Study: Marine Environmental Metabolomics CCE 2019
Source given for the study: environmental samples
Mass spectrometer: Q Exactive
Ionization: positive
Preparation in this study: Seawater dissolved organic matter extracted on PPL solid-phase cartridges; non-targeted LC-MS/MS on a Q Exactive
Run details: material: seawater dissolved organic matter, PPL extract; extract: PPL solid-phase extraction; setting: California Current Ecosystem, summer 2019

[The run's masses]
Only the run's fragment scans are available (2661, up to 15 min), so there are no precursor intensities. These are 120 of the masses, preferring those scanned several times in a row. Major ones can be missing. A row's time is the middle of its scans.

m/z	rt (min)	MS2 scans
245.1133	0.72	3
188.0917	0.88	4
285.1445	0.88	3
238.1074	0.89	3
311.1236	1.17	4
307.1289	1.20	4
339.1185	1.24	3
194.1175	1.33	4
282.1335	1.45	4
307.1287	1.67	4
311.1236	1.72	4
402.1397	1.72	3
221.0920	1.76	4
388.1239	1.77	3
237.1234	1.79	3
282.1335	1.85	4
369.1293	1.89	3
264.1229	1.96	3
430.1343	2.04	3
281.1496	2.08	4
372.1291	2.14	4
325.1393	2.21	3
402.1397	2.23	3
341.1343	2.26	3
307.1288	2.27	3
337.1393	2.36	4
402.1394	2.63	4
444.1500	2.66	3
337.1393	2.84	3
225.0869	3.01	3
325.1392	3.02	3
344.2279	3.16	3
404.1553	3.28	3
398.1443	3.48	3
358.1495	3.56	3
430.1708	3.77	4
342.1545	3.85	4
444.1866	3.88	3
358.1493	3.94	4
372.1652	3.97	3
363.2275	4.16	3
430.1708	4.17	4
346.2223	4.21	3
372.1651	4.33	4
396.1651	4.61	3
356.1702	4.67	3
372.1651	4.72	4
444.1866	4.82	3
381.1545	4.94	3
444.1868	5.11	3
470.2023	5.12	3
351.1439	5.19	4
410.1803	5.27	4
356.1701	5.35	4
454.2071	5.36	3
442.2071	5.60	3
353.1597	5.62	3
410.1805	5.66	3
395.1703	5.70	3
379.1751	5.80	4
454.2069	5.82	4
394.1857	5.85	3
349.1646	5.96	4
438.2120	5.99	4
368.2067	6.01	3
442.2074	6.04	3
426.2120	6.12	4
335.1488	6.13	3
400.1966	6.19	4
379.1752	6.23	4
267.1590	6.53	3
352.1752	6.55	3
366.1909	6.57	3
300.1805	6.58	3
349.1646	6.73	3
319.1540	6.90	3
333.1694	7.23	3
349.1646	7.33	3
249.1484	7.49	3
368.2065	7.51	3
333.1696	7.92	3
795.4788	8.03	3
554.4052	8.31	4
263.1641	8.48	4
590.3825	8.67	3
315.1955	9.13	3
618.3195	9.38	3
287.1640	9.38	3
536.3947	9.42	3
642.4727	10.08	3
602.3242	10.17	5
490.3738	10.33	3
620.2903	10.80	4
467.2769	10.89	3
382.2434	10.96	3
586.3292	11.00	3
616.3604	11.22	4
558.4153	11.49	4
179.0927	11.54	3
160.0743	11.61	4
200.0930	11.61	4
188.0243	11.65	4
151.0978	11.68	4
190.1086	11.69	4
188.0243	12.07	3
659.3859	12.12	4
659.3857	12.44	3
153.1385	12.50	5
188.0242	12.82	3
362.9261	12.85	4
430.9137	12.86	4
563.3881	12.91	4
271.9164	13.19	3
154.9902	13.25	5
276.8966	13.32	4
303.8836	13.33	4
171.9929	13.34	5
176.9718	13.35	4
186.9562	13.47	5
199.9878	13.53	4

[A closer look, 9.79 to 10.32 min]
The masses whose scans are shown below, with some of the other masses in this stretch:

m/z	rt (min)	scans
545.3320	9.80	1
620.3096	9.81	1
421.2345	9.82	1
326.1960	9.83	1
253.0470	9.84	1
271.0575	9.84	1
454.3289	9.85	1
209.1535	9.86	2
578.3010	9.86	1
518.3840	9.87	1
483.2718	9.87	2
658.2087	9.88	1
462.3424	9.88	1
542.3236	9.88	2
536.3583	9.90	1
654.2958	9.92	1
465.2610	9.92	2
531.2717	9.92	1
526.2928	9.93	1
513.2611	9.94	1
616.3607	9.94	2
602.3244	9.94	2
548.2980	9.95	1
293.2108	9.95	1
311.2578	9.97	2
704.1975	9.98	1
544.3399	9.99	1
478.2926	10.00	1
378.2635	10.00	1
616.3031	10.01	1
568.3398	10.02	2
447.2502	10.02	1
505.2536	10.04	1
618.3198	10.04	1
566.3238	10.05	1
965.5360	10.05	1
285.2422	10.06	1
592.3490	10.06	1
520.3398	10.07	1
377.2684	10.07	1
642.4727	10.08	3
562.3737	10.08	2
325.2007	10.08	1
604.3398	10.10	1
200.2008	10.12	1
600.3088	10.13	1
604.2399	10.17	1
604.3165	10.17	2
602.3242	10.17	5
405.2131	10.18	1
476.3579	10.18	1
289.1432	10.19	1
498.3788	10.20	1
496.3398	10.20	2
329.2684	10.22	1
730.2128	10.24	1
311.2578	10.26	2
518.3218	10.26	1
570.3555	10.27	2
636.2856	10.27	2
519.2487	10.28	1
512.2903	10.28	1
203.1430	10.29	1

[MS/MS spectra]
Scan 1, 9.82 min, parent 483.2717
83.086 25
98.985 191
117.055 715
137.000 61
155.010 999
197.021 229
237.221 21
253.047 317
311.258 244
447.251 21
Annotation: [M+H]+ of LPG 16:1, C22H43O9P.
Peak formulas, by exact mass:
  98.985 H4O4P+
  117.055 C5H9O3+
  137.000 C3H6O4P+
  155.010 C3H8O5P+
  197.021 C5H10O6P+
  253.047 C8H14O7P+

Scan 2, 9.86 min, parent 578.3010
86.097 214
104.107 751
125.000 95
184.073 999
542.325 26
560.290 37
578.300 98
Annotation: Small ions: 104.107 C5H14NO+, 86.097 C5H12N+.

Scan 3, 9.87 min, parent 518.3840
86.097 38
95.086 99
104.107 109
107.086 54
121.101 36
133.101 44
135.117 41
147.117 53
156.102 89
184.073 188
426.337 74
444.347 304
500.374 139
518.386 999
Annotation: Formula only (level 4): ion C31H52NO5+; adduct uncertain.
Peak formulas, by exact mass:
  86.097 C5H12N+
  95.086 C7H11+
  104.107 C5H14NO+
  107.086 C8H11+
  135.117 C10H15+
  147.117 C11H15+
  156.102 C8H14NO2+
  444.347 C28H46NO3+ loss of C3H6O2
  500.374 C31H50NO4+ loss of H2O
  518.386 C31H52NO5+ precursor

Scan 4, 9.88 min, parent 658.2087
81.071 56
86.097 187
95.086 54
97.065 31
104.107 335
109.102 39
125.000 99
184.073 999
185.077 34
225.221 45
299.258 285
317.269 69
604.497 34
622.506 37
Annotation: Small ions: 104.107 C5H14NO+, 95.086 C7H11+, 86.097 C5H12N+, 81.071 C6H9+. Tentative formulas, best first: C27H36N3O16+ 0.25.

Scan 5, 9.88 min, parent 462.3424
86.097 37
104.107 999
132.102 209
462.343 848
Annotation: [M+H]+ of C24H47NO7; a weak lead is LDGCC 14:0, CCCCCCCCCCCCCC(=O)OCC(O)COC(OCC[N+](C)(C)C)C(=O)[O-] or something close to it.
Peak formulas, by exact mass:
  104.107 C5H14NO+
  132.102 C6H14NO2+
  462.343 C24H48NO7+ precursor

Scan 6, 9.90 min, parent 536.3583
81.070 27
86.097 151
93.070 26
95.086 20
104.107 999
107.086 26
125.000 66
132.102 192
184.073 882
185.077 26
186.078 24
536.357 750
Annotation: Tentative formulas, best first: C30H50NO7+ 0.84. Under C30H50NO7+: assigned product ions: 132.102 C6H14NO2+, 104.107 C5H14NO+, 86.097 C5H12N+.

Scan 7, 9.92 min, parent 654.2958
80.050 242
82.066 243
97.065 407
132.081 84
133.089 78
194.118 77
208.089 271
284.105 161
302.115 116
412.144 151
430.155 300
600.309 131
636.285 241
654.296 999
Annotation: Small ions: 132.081 C9H10N+, 97.065 C6H9O+, 82.066 C5H8N+, 80.050 C5H6N+.

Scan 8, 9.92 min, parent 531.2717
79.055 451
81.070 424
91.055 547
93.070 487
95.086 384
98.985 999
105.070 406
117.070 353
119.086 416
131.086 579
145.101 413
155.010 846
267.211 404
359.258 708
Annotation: A weak lead: LPG 20:5, C26H43O9P, [M+H]+.
Peak formulas, by exact mass:
  79.055 C6H7+
  81.070 C6H9+
  91.055 C7H7+
  93.070 C7H9+
  95.086 C7H11+
  98.985 H4O4P+
  105.070 C8H9+
  117.070 C9H9+
  119.086 C9H11+
  131.086 C10H11+
  155.010 C3H8O5P+
  267.211 C20H27+

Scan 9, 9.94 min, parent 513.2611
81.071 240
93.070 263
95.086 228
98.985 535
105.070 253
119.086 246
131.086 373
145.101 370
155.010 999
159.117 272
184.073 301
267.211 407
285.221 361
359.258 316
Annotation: Elutes with scan 8, and the two masses fit one molecule, C26H43O9P, as [M+H]+ there and [M+H-H2O]+ here. Going by this scan only: Small ions: 159.117 C12H15+, 131.086 C10H11+, 119.086 C9H11+, 105.070 C8H9+, 95.086 C7H11+, 93.070 C7H9+, 81.071 C6H9+.

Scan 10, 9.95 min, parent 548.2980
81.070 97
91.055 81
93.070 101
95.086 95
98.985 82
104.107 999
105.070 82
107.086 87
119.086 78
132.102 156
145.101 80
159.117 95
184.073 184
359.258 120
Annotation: Appears at about the same time as scan 8, and together they fit one molecule, C26H43O9P, as [M+H]+ there and [M+NH4]+ here. The ion is then C26H47NO9P+.
Peak formulas, by exact mass:
  81.070 C6H9+
  91.055 C7H7+
  93.070 C7H9+
  95.086 C7H11+
  98.985 H4O4P+
  105.070 C8H9+
  107.086 C8H11+
  119.086 C9H11+
  159.117 C12H15+
  184.073 C5H15NO4P+
  359.258 C23H35O3+

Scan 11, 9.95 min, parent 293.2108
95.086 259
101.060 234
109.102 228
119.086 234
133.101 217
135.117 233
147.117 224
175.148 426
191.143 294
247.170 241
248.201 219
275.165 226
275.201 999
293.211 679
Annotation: Ion formula C18H29O3+; adduct and structure open.
Peak formulas, by exact mass:
  95.086 C7H11+ loss of C11H18O3
  101.060 C5H9O2+ loss of C13H20O
  109.102 C8H13+ loss of C10H16O3
  119.086 C9H11+ loss of C9H18O3
  135.117 C10H15+ loss of C8H14O3
  147.117 C11H15+ loss of C7H14O3
  175.148 C13H19+ loss of C5H10O3
  191.143 C13H19O+ loss of C5H10O2
  247.170 C16H23O2+ loss of C2H6O
  275.201 C18H27O2+ loss of H2O
  293.211 C18H29O3+ precursor

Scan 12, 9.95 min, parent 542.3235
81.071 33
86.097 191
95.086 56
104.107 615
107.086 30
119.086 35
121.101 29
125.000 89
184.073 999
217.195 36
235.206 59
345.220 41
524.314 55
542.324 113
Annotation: Ion C28H49NO7P+, likely [M+H]+ of C28H48NO7P; structure open.
Peak formulas, by exact mass:
  86.097 C5H12N+
  95.086 C7H11+
  104.107 C5H14NO+
  125.000 C2H6O4P+
  184.073 C5H15NO4P+
  235.206 C16H27O+
  345.220 C18H34O4P+ loss of C10H15NO3
  524.314 C28H47NO6P+ loss of H2O
  542.324 C28H49NO7P+ precursor

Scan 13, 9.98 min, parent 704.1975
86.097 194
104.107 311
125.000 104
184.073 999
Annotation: Small ions: 104.107 C5H14NO+, 86.097 C5H12N+.

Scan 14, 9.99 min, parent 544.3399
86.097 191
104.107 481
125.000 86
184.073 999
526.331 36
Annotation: LPC 20:4, C28H50NO7P, [M+H]+; lysophosphatidylcholine by its class-specific fragments. The chain is known only by its carbons and double bonds.
Peak formulas, by exact mass:
  86.097 C5H12N+
  104.107 C5H14NO+
  125.000 C2H6O4P+
  184.073 C5H15NO4P+

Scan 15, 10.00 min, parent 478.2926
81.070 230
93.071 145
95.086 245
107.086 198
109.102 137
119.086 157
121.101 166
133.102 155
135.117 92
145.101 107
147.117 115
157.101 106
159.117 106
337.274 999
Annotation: Fragments are those of a lysophosphatidylethanolamine. Mass fits LPE 18:2, C23H44NO7P, as [M+H]+. Double-bond position and branching are not determined.
Peak formulas, by exact mass:
  81.070 C6H9+
  93.071 C7H9+
  95.086 C7H11+
  107.086 C8H11+
  109.102 C8H13+
  119.086 C9H11+
  135.117 C10H15+
  147.117 C11H15+
  157.101 C12H13+
  159.117 C12H15+
  337.274 C21H37O3+ loss of C2H8NO4P

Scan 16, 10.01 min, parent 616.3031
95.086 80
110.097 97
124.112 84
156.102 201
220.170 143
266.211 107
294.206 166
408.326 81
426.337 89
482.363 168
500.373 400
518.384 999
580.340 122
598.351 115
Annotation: Small ions: 156.102 C8H14NO2+, 124.112 C8H14N+, 110.097 C7H12N+, 95.086 C7H11+.

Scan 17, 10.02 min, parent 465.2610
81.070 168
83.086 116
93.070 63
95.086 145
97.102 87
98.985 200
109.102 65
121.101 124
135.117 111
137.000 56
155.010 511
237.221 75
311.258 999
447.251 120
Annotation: Ion formula probably C22H42O8P+.
Peak formulas, by exact mass:
  81.070 C6H9+
  83.086 C6H11+
  93.070 C7H9+
  95.086 C7H11+
  97.102 C7H13+
  98.985 H4O4P+
  109.102 C8H13+
  135.117 C10H15+
  137.000 C3H6O4P+
  155.010 C3H8O5P+
  237.221 C16H29O+
  447.251 C22H40O7P+ loss of H2O

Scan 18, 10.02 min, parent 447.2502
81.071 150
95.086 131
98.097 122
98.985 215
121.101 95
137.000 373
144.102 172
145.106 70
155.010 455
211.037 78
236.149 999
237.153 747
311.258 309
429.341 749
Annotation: Ion formula probably C22H40O7P+. This scan alone may not settle the call.

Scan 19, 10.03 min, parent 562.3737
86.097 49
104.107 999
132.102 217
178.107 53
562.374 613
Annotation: Ion formula probably C32H52NO7+.
Peak formulas, by exact mass:
  86.097 C5H12N+
  104.107 C5H14NO+
  132.102 C6H14NO2+
  178.107 C7H16NO4+
  562.374 C32H52NO7+ precursor

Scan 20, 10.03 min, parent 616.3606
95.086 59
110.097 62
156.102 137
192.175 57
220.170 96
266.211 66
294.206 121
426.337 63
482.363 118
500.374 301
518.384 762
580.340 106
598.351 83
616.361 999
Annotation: Neutral losses: H2O to 598.351. Small ions: 156.102 C8H14NO2+, 110.097 C7H12N+, 95.086 C7H11+.

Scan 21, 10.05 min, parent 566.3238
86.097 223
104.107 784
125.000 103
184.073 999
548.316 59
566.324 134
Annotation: Appears at about the same time as scan 14, and the two masses fit one molecule, C28H50NO7P, as [M+H]+ there and [M+Na]+ here. Going by this scan only: A weak lead: LPC 22:7, C30H48NO7P, [M+H]+.
Peak formulas, by exact mass:
  86.097 C5H12N+
  104.107 C5H14NO+
  125.000 C2H6O4P+
  184.073 C5H15NO4P+
  548.316 C30H47NO6P+ loss of H2O
  566.324 C30H49NO7P+ precursor

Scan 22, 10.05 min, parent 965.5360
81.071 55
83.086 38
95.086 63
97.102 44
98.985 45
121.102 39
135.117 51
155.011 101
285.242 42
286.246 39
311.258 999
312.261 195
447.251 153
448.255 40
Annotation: Ion formula probably C44H87O18P2+.
Peak formulas, by exact mass:
  81.071 C6H9+
  95.086 C7H11+
  97.102 C7H13+
  98.985 H4O4P+
  135.117 C10H15+
  155.011 C3H8O5P+
  285.242 C17H33O3+
  311.258 C19H35O3+

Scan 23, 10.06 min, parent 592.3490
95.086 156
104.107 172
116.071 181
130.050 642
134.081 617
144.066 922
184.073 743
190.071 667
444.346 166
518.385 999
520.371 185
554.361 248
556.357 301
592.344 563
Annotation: Small ions: 144.066 C6H10NO3+, 134.081 C5H12NO3+, 130.050 C5H8NO3+, 116.071 C5H10NO2+, 104.107 C5H14NO+, 95.086 C7H11+.

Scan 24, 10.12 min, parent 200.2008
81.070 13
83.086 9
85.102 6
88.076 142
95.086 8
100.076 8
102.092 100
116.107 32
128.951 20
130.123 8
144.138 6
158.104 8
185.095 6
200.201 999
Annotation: Ion C12H26NO+, likely [M+H]+ of C12H25NO; structure open.
Ranked candidates for C12H25NO [M+H]+:
  Dodecanamide, CCCCCCCCCCCC(N)=O (0.44)
  N,N-Dimethyldecanamide, CCCCCCCCCC(=O)N(C)C (0.05)
  not listed (0.51)
Peak formulas, by exact mass:
  81.070 C6H9+
  83.086 C6H11+ loss of C6H15NO
  85.102 C6H13+ loss of C6H13NO
  88.076 C4H10NO+ loss of C8H16
  95.086 C7H11+
  100.076 C5H10NO+ loss of C7H16
  102.092 C5H12NO+ loss of C7H14
  116.107 C6H14NO+ loss of C6H12
  130.123 C7H16NO+ loss of C5H10
  144.138 C8H18NO+ loss of C4H8
  200.201 C12H26NO+ precursor

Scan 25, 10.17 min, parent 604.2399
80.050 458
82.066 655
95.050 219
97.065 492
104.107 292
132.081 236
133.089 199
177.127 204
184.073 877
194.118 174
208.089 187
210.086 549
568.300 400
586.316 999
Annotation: Small ions: 132.081 C9H10N+, 104.107 C5H14NO+, 97.065 C6H9O+, 95.050 C6H7O+, 82.066 C5H8N+, 80.050 C5H6N+.

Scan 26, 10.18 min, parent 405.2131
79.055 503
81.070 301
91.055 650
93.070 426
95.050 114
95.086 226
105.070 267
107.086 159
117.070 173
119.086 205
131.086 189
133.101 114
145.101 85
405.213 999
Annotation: Formula C19H32O9 ([M+H]+), rings plus double bonds: 4. No structure assigned.
Peak formulas, by exact mass:
  79.055 C6H7+
  81.070 C6H9+
  91.055 C7H7+
  93.070 C7H9+
  95.050 C6H7O+
  95.086 C7H11+
  105.070 C8H9+
  107.086 C8H11+
  117.070 C9H9+
  119.086 C9H11+
  131.086 C10H11+
  405.213 C19H33O9+ precursor

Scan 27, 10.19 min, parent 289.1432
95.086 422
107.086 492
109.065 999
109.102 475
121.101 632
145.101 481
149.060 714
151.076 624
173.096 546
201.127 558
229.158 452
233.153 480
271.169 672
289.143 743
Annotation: Ion formula C17H21O4+; adduct and structure open.
Peak formulas, by exact mass:
  95.086 C7H11+ loss of C10H10O4
  107.086 C8H11+ loss of C9H10O4
  109.065 C7H9O+ loss of C10H12O3
  109.102 C8H13+ loss of C9H8O4
  149.060 C9H9O2+ loss of C8H12O2
  151.076 C9H11O2+ loss of C8H10O2
  173.096 C12H13O+ loss of C5H8O3
  201.127 C14H17O+ loss of C3H4O3
  233.153 C15H21O2+ loss of C2O2
  289.143 C17H21O4+ precursor

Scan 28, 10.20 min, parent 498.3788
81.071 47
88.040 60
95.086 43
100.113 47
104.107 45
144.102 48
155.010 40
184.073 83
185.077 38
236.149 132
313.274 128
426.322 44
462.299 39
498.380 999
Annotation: lyso-DGTS or lyso-DGTA betaine lipid; LDGTS 18:2; C28H51NO6; [M+H]+. Double-bond position and branching are not determined.
Peak formulas, by exact mass:
  81.071 C6H9+
  88.040 C3H6NO2+
  95.086 C7H11+
  100.113 C6H14N+
  144.102 C7H14NO2+
  236.149 C10H22NO5+
  426.322 C24H44NO5+ loss of C4H8O
  498.380 C28H52NO6+ precursor

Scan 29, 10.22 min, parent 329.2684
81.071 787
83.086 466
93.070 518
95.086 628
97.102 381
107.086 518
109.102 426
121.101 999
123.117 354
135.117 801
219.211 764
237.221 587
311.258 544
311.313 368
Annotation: Ion formula C19H37O4+; adduct and structure open. Likely class: Glycerolipids.
Peak formulas, by exact mass:
  81.071 C6H9+
  83.086 C6H11+
  93.070 C7H9+
  95.086 C7H11+
  97.102 C7H13+
  107.086 C8H11+
  109.102 C8H13+
  123.117 C9H15+
  135.117 C10H15+
  219.211 C16H27+
  237.221 C16H29O+ loss of C3H8O3

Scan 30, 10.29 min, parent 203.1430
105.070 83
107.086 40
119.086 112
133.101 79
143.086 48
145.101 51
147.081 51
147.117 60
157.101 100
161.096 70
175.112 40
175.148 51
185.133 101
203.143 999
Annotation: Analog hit: 8a-methyl-3,5-dimethylidene-dodecahydronaphtho[2,3-b]furan-2-one | C=C1C(=O)OC2CC3(C)CCCC(=C)C3CC12 | [M+H-H2O]+ | delta -12.0000 | -C. 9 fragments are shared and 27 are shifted. Ion formula C14H19O+. The scaffold is a hypothesis.
Peak formulas, by exact mass:
  105.070 C8H9+ loss of C6H10O
  107.086 C8H11+ loss of C6H8O
  119.086 C9H11+ loss of C5H8O
  143.086 C11H11+ loss of C3H8O
  147.081 C10H11O+ loss of C4H8
  147.117 C11H15+ loss of C3H4O
  157.101 C12H13+ loss of C2H6O
  161.096 C11H13O+ loss of C3H6
  175.112 C12H15O+ loss of C2H4
  175.148 C13H19+ loss of CO
  185.133 C14H17+ loss of H2O
  203.143 C14H19O+ precursor

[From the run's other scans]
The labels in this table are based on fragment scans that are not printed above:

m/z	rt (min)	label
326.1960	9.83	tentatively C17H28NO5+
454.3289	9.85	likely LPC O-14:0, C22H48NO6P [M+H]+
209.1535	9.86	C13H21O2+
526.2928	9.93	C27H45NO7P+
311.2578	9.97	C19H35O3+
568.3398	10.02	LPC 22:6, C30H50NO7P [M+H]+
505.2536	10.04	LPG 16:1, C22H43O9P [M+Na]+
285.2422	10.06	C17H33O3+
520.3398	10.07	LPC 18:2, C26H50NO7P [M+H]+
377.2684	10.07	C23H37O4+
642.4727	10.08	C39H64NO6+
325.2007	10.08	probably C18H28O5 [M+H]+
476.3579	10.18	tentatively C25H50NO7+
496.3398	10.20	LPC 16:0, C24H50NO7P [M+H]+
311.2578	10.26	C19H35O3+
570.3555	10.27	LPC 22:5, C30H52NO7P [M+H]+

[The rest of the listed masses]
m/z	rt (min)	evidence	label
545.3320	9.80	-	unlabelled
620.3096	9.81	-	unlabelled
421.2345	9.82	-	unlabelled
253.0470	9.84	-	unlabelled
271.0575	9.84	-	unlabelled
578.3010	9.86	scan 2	unlabelled
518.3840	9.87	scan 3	C31H52NO5+
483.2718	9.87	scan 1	LPG 16:1, C22H43O9P [M+H]+
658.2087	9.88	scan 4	unlabelled
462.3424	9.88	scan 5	tentatively LDGCC 14:0 or an isomer, C24H47NO7 [M+H]+
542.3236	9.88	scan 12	probably C28H48NO7P [M+H]+
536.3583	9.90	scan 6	unlabelled
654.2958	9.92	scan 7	unlabelled
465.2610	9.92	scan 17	tentatively C22H42O8P+
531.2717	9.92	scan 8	tentatively LPG 20:5, C26H43O9P [M+H]+
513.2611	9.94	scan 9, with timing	probably [M+H-H2O]+ of the molecule that gives 531.2717 (tentatively LPG 20:5)
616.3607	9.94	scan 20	unlabelled
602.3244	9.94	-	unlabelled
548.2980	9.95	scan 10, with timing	probably [M+NH4]+ of the molecule that gives 531.2717 (tentatively LPG 20:5)
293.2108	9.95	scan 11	C18H29O3+
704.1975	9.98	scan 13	unlabelled
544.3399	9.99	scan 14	LPC 20:4, C28H50NO7P [M+H]+
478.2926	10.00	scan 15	LPE 18:2, C23H44NO7P [M+H]+
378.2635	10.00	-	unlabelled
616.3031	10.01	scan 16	unlabelled
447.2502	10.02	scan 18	tentatively C22H40O7P+
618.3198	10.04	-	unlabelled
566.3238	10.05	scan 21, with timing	tentatively LPC 22:7, C30H48NO7P [M+H]+, though it may just be [M+Na]+ of the molecule that gives 544.3399 (LPC 20:4)
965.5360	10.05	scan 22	tentatively C44H87O18P2+
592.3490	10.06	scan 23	unlabelled
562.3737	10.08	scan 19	tentatively C32H52NO7+
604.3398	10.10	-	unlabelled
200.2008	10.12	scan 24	probably C12H25NO [M+H]+
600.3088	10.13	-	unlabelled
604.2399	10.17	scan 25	unlabelled
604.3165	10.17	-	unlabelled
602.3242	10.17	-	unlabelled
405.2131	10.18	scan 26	probably C19H32O9 [M+H]+
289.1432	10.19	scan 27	C17H21O4+
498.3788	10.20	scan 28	LDGTS 18:2, C28H51NO6 [M+H]+
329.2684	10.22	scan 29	C19H37O4+
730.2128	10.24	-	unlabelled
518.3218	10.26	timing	probably [M+Na]+ of the molecule that gives 496.3398 (LPC 16:0)
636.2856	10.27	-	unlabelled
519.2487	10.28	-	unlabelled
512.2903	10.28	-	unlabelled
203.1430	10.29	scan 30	C14H19O+

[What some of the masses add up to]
- At 9.92 min, 3 masses probably come from one molecule, tentatively LPG 20:5 (C26H43O9P): 531.2717 [M+H]+, 548.2980 [M+NH4]+ and 513.2611 [M+H-H2O]+.
- At 10.20 min, 2 masses probably come from one molecule, LPC 16:0 (C24H50NO7P): 496.3398 [M+H]+ and 518.3218 [M+Na]+.